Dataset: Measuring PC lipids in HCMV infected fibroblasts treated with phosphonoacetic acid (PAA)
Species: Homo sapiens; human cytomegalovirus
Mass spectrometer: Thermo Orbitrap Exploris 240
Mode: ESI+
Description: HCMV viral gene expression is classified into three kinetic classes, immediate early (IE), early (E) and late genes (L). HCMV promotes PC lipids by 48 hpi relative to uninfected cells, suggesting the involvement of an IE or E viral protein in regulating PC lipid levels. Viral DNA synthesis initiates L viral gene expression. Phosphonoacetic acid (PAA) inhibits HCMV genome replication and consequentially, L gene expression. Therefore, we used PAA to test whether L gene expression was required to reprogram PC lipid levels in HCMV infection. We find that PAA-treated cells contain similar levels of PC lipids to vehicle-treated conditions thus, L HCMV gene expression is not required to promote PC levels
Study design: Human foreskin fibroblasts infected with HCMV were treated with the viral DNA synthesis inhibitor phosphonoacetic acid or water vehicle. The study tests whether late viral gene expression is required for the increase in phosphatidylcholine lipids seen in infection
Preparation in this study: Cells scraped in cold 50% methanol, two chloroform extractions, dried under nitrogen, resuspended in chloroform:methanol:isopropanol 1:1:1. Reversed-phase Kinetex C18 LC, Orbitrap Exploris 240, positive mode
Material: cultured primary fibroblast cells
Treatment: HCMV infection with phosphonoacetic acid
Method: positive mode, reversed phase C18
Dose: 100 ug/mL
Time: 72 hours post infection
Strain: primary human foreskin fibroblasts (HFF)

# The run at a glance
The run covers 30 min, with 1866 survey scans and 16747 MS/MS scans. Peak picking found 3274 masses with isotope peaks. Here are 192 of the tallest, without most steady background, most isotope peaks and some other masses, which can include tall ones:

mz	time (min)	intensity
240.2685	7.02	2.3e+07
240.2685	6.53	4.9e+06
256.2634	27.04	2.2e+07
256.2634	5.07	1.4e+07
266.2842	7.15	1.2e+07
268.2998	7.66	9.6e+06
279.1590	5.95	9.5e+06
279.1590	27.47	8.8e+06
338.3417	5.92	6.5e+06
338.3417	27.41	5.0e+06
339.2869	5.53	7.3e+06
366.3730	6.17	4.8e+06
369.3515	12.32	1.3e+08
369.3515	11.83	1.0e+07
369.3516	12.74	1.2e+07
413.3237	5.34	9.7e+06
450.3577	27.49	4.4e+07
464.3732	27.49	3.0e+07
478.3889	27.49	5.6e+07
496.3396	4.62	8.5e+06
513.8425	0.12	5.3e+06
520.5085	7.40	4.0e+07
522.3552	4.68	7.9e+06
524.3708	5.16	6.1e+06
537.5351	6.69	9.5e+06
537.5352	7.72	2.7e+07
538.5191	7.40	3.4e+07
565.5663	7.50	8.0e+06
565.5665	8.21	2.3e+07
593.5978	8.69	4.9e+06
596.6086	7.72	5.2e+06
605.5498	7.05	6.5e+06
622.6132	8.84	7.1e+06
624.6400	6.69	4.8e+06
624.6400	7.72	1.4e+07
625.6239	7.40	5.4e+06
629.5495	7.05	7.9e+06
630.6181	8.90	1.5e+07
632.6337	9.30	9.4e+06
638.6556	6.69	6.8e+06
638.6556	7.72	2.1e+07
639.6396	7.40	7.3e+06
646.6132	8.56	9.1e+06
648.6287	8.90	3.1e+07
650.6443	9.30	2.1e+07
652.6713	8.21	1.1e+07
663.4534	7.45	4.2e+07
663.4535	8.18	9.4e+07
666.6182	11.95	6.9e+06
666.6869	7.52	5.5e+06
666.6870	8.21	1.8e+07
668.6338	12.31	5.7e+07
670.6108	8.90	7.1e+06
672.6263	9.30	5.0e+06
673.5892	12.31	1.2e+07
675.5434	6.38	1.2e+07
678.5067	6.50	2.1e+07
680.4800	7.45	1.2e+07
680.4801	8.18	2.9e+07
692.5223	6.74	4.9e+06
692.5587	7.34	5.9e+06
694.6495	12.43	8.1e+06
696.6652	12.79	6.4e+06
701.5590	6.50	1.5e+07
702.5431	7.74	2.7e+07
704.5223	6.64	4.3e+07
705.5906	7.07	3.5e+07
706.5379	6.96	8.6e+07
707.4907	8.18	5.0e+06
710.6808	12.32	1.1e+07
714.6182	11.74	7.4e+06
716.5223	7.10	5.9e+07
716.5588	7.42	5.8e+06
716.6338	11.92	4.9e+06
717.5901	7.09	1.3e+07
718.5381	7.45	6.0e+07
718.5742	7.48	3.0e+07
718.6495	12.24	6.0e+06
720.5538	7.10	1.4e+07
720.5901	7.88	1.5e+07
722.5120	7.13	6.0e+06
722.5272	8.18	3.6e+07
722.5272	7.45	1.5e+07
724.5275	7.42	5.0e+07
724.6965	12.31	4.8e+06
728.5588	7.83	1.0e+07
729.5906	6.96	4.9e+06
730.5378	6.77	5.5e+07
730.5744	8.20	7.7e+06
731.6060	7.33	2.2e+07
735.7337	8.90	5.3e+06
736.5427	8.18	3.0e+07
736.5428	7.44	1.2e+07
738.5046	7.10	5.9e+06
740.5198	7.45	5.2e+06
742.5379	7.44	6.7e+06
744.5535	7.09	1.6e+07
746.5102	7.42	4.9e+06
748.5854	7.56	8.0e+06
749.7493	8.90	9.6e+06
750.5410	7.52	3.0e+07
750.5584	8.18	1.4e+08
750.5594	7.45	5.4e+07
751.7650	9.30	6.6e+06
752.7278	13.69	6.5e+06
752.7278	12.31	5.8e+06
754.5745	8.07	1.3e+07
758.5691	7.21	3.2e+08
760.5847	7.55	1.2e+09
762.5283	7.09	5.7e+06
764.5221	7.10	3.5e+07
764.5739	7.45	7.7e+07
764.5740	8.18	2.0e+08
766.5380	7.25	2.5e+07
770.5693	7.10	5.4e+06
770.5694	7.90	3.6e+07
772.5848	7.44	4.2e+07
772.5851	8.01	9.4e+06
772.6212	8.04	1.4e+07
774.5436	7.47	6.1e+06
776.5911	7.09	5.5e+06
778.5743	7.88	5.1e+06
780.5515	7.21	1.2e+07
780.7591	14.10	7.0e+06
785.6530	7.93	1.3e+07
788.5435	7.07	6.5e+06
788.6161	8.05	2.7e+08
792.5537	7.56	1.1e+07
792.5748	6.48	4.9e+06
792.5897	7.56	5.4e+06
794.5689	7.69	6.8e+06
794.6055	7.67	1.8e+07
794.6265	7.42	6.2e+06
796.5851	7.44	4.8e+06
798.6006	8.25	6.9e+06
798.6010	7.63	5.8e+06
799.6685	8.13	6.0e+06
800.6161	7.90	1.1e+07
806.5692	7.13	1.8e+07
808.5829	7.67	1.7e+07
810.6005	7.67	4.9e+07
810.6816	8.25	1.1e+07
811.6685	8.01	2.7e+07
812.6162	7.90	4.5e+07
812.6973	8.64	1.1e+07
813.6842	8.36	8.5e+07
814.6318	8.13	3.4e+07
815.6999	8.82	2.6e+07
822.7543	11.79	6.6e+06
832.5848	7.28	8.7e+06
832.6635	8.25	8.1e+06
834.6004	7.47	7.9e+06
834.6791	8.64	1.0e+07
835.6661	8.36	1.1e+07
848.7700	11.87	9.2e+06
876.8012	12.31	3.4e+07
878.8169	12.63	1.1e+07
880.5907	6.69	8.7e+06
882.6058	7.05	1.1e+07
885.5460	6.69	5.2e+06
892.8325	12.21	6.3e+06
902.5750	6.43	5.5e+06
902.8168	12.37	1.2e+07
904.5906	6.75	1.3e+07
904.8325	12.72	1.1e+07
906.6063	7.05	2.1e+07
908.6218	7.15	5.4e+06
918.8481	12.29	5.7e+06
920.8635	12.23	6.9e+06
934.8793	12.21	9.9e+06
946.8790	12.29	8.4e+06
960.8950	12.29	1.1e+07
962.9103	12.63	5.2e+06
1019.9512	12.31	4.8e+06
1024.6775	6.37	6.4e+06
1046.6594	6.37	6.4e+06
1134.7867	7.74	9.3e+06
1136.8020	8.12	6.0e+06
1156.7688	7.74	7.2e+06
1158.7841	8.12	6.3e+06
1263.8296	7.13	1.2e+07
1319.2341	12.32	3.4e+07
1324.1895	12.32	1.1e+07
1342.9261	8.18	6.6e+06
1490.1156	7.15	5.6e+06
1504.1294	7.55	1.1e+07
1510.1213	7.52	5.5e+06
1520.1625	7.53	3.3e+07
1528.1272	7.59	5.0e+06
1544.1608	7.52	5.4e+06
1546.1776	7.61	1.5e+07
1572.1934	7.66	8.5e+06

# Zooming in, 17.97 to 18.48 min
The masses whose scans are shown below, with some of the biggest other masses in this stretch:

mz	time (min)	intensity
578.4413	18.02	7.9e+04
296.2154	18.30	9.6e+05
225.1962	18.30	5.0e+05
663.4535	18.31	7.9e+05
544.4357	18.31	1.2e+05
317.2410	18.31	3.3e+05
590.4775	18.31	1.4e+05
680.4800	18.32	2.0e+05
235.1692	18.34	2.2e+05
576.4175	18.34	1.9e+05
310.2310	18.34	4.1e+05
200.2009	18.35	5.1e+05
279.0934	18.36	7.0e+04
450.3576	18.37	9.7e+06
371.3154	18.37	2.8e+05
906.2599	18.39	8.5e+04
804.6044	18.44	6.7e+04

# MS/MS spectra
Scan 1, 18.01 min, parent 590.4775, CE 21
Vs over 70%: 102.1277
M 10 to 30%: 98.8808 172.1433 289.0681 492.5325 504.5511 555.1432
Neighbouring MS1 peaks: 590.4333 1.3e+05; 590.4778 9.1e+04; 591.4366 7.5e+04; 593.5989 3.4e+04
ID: Best ion formula, uncertain: C36H64NO5+. This scan alone may not settle the call. The spectrum may be mixed.

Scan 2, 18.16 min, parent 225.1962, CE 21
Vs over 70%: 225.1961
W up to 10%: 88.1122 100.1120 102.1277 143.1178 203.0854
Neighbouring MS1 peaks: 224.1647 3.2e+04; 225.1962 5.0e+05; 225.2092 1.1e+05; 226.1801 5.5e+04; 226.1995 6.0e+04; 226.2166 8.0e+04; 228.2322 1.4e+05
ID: Best structure, with high confidence: Dicyclohexylurea, O=C(NC1CCCCC1)NC1CCCCC1 (C13H24N2O, [M+H]+). Confidence 0.92. Class: Organic carbonic acids and derivatives.
Chance of each structure for C13H24N2O [M+H]+: Dicyclohexylurea, O=C(NC1CCCCC1)NC1CCCCC1, p=92%; something else, p=8%
Peak assignments: 88.1122 C5H14N+; 100.1120 C6H14N+; 102.1277 C6H16N+; 143.1178 C7H15N2O+ (loss of C6H10); 225.1961 precursor

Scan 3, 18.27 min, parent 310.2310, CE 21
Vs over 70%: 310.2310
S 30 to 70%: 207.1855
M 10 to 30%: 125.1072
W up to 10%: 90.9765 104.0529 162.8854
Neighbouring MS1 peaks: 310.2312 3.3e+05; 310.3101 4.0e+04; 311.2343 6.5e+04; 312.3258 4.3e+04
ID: [M+H]+ of C17H31N3S; best candidate, uncertain: N,N'-dicyclohexylthiomorpholine-4-carboximidamide, C1CCC(N=C(NC2CCCCC2)N2CCSCC2)CC1. Confidence 0.57.
Chance of each structure for C17H31N3S [M+H]+: N,N'-dicyclohexylthiomorpholine-4-carboximidamide, C1CCC(N=C(NC2CCCCC2)N2CCSCC2)CC1, p=57%; something else, p=43%
Peak assignments: 125.1072 C7H13N2+; 207.1855 C13H23N2+; 310.2310 precursor

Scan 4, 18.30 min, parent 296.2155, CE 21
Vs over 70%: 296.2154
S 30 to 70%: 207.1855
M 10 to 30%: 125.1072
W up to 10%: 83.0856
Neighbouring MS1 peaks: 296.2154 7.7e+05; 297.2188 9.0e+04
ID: Ranked ion formulas (unconfirmed): C16H30N3S+, score 0.84. Top candidate: [M+H]+ of C16H29N3S. Assuming C16H30N3S+: assigned product ions: 207.1855 C13H23N2+, 125.1072 C7H13N2+. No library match.

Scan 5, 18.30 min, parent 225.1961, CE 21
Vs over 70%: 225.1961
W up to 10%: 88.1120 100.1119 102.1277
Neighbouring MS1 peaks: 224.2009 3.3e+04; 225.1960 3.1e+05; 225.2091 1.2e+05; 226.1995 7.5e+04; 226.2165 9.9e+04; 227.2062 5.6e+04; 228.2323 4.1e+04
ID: Best structure, with high confidence: Dicyclohexylurea, O=C(NC1CCCCC1)NC1CCCCC1 (C13H24N2O, [M+H]+). Confidence 0.92. Class: Organic carbonic acids and derivatives.
Chance of each structure for C13H24N2O [M+H]+: Dicyclohexylurea, O=C(NC1CCCCC1)NC1CCCCC1, p=92%; something else, p=8%
Peak assignments: 88.1120 C5H14N+; 100.1119 C6H14N+; 102.1277 C6H16N+; 225.1961 precursor

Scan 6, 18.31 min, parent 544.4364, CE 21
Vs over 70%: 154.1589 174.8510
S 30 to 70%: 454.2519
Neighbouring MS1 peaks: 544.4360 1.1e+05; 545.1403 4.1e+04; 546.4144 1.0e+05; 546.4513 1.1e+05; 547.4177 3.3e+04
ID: Best ion formula, uncertain: C34H58NO4+.

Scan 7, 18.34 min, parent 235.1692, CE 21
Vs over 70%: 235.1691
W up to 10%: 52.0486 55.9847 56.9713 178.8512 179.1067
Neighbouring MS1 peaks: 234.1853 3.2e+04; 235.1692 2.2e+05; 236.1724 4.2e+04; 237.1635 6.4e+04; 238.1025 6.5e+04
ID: Best ion formula, uncertain: C15H23O2+.

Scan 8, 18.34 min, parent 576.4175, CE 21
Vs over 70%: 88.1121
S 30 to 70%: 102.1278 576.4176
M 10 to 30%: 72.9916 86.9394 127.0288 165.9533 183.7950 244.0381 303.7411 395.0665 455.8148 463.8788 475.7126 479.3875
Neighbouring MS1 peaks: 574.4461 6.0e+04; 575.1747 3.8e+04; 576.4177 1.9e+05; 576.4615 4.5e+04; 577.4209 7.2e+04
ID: No confident formula. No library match.

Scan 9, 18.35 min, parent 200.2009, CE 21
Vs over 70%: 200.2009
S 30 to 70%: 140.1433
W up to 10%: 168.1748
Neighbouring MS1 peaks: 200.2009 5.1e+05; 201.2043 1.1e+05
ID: Ion C12H26NO+, likely [M+H]+ of C12H25NO; structure open. Confidence 0.76.
Peak assignments: 140.1433 C9H18N+ (loss of C3H8O); 200.2009 precursor

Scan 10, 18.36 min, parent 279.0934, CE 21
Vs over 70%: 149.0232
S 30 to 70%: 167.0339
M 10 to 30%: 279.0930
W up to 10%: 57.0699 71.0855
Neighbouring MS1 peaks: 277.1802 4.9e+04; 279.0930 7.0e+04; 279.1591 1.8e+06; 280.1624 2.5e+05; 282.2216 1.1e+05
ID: No confident formula. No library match. The spectrum may be mixed.

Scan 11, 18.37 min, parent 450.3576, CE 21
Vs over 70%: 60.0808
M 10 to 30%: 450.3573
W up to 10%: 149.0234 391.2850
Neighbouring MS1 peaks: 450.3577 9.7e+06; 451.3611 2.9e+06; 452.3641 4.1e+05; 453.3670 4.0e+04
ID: Ion formula C27H48NO4+; adduct and structure open. Confidence 0.97.
Peak assignments: 60.0808 C3H10N+; 149.0234 C8H5O3+; 391.2850 C24H39O4+ (loss of C3H9N); 450.3573 precursor

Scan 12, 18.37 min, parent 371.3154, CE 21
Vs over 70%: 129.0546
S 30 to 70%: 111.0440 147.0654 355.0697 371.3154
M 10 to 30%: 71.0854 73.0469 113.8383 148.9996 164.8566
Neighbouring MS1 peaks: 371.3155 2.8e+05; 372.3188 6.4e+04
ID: Likely Di(2-ethylhexyl) adipate, CCCCC(CC)COC(=O)CCCCC(=O)OCC(CC)CCCC (C22H42O4, [M+H]+). Confidence 0.88. Class: Fatty Acyls.
Chance of each structure for C22H42O4 [M+H]+: Di(2-ethylhexyl) adipate, CCCCC(CC)COC(=O)CCCCC(=O)OCC(CC)CCCC, p=88%; Dioctyl adipate, CCCCCCCCOC(=O)CCCCC(=O)OCCCCCCCC, p=3%; something else, p=9%
Peak assignments: 71.0854 C5H11+; 111.0440 C6H7O2+; 129.0546 C6H9O3+; 147.0654 C6H11O4+; 371.3154 precursor

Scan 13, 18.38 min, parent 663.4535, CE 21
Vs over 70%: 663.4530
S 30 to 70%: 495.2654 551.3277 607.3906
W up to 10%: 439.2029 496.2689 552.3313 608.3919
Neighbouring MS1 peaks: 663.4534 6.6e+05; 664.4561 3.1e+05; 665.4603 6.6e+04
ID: Likely Tris(2,4-di-tert-butylphenyl)phosphate, CC(C)(C)c1ccc(OP(=O)(Oc2ccc(C(C)(C)C)cc2C(C)(C)C)Oc2ccc(C(C)(C)C)cc2C(C)(C)C)c(C(C)(C)C)c1 (C42H63O4P, [M+H]+). Confidence 0.81.
Chance of each structure for C42H63O4P [M+H]+: Tris(2,4-di-tert-butylphenyl)phosphate, CC(C)(C)c1ccc(OP(=O)(Oc2ccc(C(C)(C)C)cc2C(C)(C)C)Oc2ccc(C(C)(C)C)cc2C(C)(C)C)c(C(C)(C)C)c1, p=81%; something else, p=19%
Peak assignments: 439.2029 C26H32O4P+; 495.2654 C30H40O4P+; 551.3277 C34H48O4P+; 607.3906 C38H56O4P+ (loss of C4H8); 663.4530 precursor

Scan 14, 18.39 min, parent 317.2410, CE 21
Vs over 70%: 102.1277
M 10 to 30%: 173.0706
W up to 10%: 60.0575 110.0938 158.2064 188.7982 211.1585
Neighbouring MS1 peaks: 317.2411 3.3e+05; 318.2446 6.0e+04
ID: No confident formula. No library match.

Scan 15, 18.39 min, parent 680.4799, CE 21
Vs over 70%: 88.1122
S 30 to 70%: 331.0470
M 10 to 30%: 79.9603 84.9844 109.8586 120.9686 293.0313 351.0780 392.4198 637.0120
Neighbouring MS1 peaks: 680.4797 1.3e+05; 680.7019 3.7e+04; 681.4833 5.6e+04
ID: Ion formula C42H67NO4P+; adduct and structure open. Another ion of the same compound would help confirm this.

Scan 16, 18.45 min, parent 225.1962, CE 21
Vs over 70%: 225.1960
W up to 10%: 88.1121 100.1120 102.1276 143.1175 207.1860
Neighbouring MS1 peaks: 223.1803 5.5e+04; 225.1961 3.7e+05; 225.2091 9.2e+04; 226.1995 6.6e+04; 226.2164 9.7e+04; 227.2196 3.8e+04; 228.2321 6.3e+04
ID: Best structure, with high confidence: Dicyclohexylurea, O=C(NC1CCCCC1)NC1CCCCC1 (C13H24N2O, [M+H]+). Confidence 0.92. Class: Organic carbonic acids and derivatives.
Chance of each structure for C13H24N2O [M+H]+: Dicyclohexylurea, O=C(NC1CCCCC1)NC1CCCCC1, p=92%; something else, p=8%
Peak assignments: 88.1121 C5H14N+; 100.1120 C6H14N+; 102.1276 C6H16N+; 143.1175 C7H15N2O+ (loss of C6H10); 207.1860 C13H23N2+ (loss of H2O); 225.1960 precursor

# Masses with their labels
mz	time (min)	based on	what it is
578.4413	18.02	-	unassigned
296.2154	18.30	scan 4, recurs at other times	unassigned (perhaps background, or a peak's tail)
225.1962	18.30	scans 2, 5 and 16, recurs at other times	Dicyclohexylurea, C13H24N2O [M+H]+, usually a lab contaminant (perhaps background, or a peak's tail)
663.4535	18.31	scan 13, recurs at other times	likely Tris(2,4-di-tert-butylphenyl)phosphate, C42H63O4P [M+H]+, usually a lab contaminant (perhaps background, or a peak's tail)
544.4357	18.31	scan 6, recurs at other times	tentatively C34H58NO4+ (perhaps background, or a peak's tail)
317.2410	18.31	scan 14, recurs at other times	unassigned (perhaps background, or a peak's tail)
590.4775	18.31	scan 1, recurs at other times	tentatively C36H64NO5+ (the spectrum may be mixed) (perhaps background, or a peak's tail)
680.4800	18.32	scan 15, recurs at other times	probably C42H67NO4P+ (perhaps background, or a peak's tail)
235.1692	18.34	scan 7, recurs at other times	tentatively C15H23O2+ (perhaps background, or a peak's tail)
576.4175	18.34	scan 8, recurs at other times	unassigned (perhaps background, or a peak's tail)
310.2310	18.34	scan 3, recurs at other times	tentatively N,N'-dicyclohexylthiomorpholine-4-carboximidamide, C17H31N3S [M+H]+ (perhaps background, or a peak's tail)
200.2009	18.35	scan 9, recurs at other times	probably C12H25NO [M+H]+ (perhaps background, or a peak's tail)
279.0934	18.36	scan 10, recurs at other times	unassigned (perhaps background, or a peak's tail)
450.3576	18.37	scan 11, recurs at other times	C27H48NO4+ (perhaps background, or a peak's tail)
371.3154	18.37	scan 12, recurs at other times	likely Di(2-ethylhexyl) adipate, C22H42O4 [M+H]+, usually a lab contaminant (perhaps background, or a peak's tail)
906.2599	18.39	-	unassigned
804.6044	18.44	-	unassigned